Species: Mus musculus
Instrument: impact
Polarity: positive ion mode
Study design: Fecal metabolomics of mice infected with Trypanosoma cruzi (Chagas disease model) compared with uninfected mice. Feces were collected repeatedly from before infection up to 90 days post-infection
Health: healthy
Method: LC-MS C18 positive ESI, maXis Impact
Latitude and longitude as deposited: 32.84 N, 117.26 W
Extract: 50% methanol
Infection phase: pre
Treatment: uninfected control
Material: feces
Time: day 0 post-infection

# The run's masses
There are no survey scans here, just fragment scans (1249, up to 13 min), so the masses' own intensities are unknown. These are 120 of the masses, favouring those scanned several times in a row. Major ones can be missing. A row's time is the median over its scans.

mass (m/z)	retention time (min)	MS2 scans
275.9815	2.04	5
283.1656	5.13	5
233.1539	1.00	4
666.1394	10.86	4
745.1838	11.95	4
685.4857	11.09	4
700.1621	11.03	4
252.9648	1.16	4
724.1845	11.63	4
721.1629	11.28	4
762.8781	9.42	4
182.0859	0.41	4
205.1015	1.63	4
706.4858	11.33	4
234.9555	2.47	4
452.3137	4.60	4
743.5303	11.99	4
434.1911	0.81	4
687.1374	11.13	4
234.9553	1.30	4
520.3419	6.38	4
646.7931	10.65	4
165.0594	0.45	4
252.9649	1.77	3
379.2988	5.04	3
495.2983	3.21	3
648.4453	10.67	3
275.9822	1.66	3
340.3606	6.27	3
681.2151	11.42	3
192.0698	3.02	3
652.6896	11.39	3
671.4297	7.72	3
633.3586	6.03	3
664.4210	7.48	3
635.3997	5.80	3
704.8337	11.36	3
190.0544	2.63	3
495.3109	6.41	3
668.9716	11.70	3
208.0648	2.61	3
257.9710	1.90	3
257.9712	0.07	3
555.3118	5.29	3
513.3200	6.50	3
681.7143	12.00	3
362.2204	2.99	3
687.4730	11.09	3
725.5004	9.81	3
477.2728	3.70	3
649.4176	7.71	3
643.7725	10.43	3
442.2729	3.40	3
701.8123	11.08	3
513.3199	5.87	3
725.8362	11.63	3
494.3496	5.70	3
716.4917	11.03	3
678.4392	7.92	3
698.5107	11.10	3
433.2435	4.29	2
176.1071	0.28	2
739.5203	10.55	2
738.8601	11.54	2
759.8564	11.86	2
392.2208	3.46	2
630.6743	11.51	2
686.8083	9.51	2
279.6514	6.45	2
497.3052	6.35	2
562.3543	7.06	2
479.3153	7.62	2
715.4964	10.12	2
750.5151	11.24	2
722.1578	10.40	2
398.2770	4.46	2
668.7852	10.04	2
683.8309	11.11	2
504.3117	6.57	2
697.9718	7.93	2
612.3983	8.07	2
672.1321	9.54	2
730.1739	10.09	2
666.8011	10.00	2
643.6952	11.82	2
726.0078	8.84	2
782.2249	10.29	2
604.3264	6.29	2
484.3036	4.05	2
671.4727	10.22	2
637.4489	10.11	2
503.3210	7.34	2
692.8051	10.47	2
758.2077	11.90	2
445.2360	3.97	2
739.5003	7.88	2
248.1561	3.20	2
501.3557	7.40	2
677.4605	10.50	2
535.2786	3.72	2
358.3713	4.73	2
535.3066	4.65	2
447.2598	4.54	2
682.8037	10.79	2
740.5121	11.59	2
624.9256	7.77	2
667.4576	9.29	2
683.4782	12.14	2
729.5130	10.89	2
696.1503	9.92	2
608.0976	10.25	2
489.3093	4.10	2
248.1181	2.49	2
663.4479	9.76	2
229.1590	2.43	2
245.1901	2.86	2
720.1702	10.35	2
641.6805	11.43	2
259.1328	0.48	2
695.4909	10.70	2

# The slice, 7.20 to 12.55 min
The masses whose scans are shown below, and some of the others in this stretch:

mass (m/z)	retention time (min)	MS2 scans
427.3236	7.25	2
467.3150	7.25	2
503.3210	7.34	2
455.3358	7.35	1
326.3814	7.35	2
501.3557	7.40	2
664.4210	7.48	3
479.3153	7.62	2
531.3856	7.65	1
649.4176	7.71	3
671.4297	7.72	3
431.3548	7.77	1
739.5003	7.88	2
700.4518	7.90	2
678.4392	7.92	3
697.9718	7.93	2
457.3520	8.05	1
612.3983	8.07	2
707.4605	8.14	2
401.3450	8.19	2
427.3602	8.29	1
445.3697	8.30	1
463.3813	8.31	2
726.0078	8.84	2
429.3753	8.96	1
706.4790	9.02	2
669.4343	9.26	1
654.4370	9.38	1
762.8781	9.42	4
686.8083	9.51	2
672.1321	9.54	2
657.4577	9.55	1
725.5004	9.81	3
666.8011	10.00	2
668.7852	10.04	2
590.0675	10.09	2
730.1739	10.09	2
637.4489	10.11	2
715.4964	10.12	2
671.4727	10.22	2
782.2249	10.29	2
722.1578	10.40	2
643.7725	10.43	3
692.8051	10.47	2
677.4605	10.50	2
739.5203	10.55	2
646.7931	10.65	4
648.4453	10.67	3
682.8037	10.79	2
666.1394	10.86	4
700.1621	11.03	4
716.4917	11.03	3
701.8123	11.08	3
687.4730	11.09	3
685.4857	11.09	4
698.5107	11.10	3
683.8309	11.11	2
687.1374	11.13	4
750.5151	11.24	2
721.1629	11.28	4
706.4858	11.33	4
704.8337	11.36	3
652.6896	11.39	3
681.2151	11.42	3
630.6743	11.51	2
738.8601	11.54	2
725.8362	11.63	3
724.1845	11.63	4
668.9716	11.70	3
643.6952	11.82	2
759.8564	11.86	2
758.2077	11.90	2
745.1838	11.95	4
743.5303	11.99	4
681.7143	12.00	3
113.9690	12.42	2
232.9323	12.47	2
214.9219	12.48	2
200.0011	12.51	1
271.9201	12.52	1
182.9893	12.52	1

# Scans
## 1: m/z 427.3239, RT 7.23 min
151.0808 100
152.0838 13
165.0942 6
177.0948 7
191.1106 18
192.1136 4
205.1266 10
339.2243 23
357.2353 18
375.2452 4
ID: Likely formula C28H42O3 ([M+H]+, ion C28H43O3+). Some main peaks are unassigned, so the spectrum may be mixed.

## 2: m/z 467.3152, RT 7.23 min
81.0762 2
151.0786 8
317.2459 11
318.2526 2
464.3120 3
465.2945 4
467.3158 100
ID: Ion formula probably C28H44NaO4+. This scan alone may not settle the call.

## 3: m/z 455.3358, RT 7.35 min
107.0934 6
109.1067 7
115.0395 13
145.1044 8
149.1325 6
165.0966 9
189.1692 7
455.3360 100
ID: Ion formula probably C24H48NaO6+. This scan alone may not settle the call.

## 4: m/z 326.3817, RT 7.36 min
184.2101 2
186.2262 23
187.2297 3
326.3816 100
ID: Ion formula probably C22H48N+. This scan alone may not settle the call.

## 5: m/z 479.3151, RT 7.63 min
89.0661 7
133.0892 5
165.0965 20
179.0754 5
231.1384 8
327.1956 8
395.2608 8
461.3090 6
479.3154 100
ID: Ion formula probably C29H44NaO4+. This scan alone may not settle the call.

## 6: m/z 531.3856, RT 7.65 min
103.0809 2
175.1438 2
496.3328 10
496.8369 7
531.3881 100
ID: Ion formula probably C27H56NaO8+. Another ion of the same compound would help confirm this.

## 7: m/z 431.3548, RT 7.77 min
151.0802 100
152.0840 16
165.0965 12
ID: Composition C28H47O3+; not identified further. This scan alone may not settle the call. Some main peaks are unassigned, so the spectrum may be mixed.

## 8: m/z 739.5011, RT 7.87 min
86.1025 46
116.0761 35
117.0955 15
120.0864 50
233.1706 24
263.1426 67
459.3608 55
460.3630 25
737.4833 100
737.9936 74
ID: Composition C42H67N4O7+; not identified further. This scan alone may not settle the call.

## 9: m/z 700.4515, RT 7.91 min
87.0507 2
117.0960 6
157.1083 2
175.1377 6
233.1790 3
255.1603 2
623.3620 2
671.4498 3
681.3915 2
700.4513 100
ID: No confident formula. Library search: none.

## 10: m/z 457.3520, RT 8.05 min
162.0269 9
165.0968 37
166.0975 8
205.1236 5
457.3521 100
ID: Ion formula probably C26H49O6+. This scan alone may not settle the call.

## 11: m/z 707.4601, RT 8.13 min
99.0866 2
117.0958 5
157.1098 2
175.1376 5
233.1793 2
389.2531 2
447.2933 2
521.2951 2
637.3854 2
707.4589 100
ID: Ion formula probably C34H68NaO13+. This scan alone may not settle the call.

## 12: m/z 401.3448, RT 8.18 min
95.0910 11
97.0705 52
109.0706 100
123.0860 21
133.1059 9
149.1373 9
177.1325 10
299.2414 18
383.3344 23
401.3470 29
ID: Likely formula C27H44O2 ([M+H]+, ion C27H45O2+). Some main peaks are unassigned, so the spectrum may be mixed.

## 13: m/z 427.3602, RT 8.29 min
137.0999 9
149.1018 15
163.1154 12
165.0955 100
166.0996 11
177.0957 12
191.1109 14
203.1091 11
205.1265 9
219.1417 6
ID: Ion formula probably C29H47O2+. This scan alone may not settle the call. Some main peaks are unassigned, so the spectrum may be mixed.

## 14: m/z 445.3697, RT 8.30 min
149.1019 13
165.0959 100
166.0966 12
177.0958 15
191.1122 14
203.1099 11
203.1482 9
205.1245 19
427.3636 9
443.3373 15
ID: Composition C29H49O3+; not identified further. This scan alone may not settle the call. Some main peaks are unassigned, so the spectrum may be mixed.

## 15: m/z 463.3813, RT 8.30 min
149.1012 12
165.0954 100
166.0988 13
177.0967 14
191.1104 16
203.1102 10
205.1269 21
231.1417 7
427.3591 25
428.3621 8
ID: Ion formula probably C29H51O4+. Another ion of the same compound would help confirm this. Some main peaks are unassigned, so the spectrum may be mixed.

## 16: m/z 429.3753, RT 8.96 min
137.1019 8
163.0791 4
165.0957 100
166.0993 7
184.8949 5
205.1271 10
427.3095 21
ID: Ion formula probably C29H49O2+. This scan alone may not settle the call. Some main peaks are unassigned, so the spectrum may be mixed.

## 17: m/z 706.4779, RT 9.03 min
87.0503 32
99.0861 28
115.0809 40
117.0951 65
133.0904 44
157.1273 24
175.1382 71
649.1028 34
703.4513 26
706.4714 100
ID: No confident formula. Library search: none.

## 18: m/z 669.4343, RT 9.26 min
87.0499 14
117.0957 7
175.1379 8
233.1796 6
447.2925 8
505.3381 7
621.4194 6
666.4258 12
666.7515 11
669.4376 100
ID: No confident formula. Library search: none.

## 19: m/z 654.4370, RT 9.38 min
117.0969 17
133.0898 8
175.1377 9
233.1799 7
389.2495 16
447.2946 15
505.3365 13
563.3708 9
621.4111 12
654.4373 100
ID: Losses from the precursor: C3H9NO2 to 563.3708. No confident formula. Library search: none.

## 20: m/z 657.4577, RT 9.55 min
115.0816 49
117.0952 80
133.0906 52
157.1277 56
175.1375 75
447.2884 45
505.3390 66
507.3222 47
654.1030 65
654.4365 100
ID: Ion formula probably C34H66NaO10+. This spectrum alone may not be enough to confirm it. Some main peaks are unassigned, so the spectrum may be mixed.

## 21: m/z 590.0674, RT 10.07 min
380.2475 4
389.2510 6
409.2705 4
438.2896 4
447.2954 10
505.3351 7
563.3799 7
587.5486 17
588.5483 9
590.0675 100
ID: Reads as inorganic or metal-containing ion. This scan alone may not settle the call.

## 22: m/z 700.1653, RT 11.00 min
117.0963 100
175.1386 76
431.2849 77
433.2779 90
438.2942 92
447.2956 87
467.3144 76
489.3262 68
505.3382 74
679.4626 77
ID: Formula C34H39BrF3NO4 ([M+K]+), rings plus double bonds: 14. No structure assigned.

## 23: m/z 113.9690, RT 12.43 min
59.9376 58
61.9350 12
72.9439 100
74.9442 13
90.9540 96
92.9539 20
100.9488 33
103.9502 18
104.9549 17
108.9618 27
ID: Reads as inorganic or metal-containing ion.

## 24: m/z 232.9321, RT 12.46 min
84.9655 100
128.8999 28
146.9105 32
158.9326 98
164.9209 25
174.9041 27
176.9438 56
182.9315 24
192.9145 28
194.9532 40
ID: Reads as inorganic or metal-containing ion.

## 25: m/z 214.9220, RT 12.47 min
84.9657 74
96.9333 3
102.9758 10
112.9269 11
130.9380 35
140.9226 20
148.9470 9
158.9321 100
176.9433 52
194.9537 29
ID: Reads as inorganic or metal-containing ion.

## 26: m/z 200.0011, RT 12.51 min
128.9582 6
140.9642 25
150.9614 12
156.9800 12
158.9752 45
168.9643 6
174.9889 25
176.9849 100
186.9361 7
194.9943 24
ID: Reads as inorganic or metal-containing ion.

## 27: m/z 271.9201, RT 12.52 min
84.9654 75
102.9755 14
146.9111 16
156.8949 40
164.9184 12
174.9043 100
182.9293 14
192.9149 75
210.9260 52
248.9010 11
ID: Reads as inorganic or metal-containing ion.

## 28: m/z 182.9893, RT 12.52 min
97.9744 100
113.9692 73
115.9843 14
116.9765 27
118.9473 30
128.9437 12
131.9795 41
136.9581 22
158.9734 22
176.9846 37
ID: Reads as inorganic or metal-containing ion.

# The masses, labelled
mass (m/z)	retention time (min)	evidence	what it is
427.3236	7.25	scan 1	probably C28H42O3 [M+H]+ (the spectrum may be mixed)
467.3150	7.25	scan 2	tentatively C28H44NaO4+
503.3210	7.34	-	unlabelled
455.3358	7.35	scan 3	tentatively C24H48NaO6+
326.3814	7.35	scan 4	tentatively C22H48N+
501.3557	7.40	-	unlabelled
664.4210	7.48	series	likely an ethoxylated polymer, in a series 44.026 Da apart in neutral mass
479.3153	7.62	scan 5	tentatively C29H44NaO4+
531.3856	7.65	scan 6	tentatively C27H56NaO8+
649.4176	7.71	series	likely an ethoxylated polymer, in a series 44.026 Da apart in neutral mass
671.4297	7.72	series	likely an ethoxylated polymer, in a series 44.026 Da apart in neutral mass
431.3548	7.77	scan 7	probably C28H47O3+ (the spectrum may be mixed)
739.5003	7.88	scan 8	probably C42H67N4O7+
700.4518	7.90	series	likely an ethoxylated polymer, in a series 44.026 Da apart in neutral mass
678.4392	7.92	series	likely an ethoxylated polymer, in a series 44.026 Da apart in neutral mass
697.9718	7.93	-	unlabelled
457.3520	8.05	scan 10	tentatively C26H49O6+
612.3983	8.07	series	likely an ethoxylated polymer, in a series 44.026 Da apart in neutral mass
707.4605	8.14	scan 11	tentatively C34H68NaO13+, in a PEG-type series, so probably a contaminant
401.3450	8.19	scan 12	probably C27H44O2 [M+H]+ (the spectrum may be mixed)
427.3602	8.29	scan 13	tentatively C29H47O2+ (the spectrum may be mixed)
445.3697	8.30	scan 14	probably C29H49O3+ (the spectrum may be mixed)
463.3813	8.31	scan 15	tentatively C29H51O4+ (the spectrum may be mixed)
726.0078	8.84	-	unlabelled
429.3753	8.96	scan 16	tentatively C29H49O2+ (the spectrum may be mixed)
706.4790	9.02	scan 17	unlabelled
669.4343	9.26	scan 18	unlabelled
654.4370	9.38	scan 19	unlabelled
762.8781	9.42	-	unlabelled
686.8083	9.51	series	likely an ethoxylated polymer, in a series 44.026 Da apart in neutral mass
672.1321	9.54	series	likely an ethoxylated polymer, in a series 44.026 Da apart in neutral mass
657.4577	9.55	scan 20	tentatively C34H66NaO10+ (the spectrum may be mixed), in a PEG-type series, so probably a contaminant
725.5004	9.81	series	likely an ethoxylated polymer, in a series 44.026 Da apart in neutral mass
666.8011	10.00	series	likely an ethoxylated polymer, in a series 44.026 Da apart in neutral mass
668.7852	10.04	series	likely an ethoxylated polymer, in a series 44.026 Da apart in neutral mass
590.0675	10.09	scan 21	probably an inorganic or metal-containing ion
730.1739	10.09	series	likely an ethoxylated polymer, in a series 44.026 Da apart in neutral mass
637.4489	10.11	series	likely an ethoxylated polymer, in a series 44.026 Da apart in neutral mass
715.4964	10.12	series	likely an ethoxylated polymer, in a series 44.026 Da apart in neutral mass
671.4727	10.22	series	likely an ethoxylated polymer, in a series 44.026 Da apart in neutral mass
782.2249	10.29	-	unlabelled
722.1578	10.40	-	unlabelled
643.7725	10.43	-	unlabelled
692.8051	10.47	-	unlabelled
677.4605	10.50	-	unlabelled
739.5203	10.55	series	likely an ethoxylated polymer, in a series 44.026 Da apart in neutral mass
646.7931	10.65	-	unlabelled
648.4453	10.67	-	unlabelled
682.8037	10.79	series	likely an ethoxylated polymer, in a series 44.026 Da apart in neutral mass
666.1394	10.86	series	likely an ethoxylated polymer, in a series 44.026 Da apart in neutral mass
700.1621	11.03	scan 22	probably C34H39BrF3NO4 [M+K]+, in a PEG-type series, so probably a contaminant
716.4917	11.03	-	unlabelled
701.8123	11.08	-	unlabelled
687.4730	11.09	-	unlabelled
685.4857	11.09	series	likely an ethoxylated polymer, in a series 44.026 Da apart in neutral mass
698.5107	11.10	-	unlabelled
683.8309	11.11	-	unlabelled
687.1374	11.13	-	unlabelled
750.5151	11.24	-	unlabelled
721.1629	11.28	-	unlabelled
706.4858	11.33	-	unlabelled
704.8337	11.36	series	likely an ethoxylated polymer, in a series 44.026 Da apart in neutral mass
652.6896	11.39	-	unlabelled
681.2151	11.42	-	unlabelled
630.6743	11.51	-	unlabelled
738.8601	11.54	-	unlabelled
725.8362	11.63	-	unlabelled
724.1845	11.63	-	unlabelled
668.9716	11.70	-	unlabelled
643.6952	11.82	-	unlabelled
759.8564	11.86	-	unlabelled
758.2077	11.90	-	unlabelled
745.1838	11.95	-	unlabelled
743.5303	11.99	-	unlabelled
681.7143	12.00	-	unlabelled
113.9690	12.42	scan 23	probably an inorganic or metal-containing ion
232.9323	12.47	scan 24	probably an inorganic or metal-containing ion
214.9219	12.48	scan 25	probably an inorganic or metal-containing ion
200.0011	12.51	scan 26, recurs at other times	probably an inorganic or metal-containing ion (perhaps background, or a peak's tail)
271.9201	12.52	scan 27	probably an inorganic or metal-containing ion
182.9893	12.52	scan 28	probably an inorganic or metal-containing ion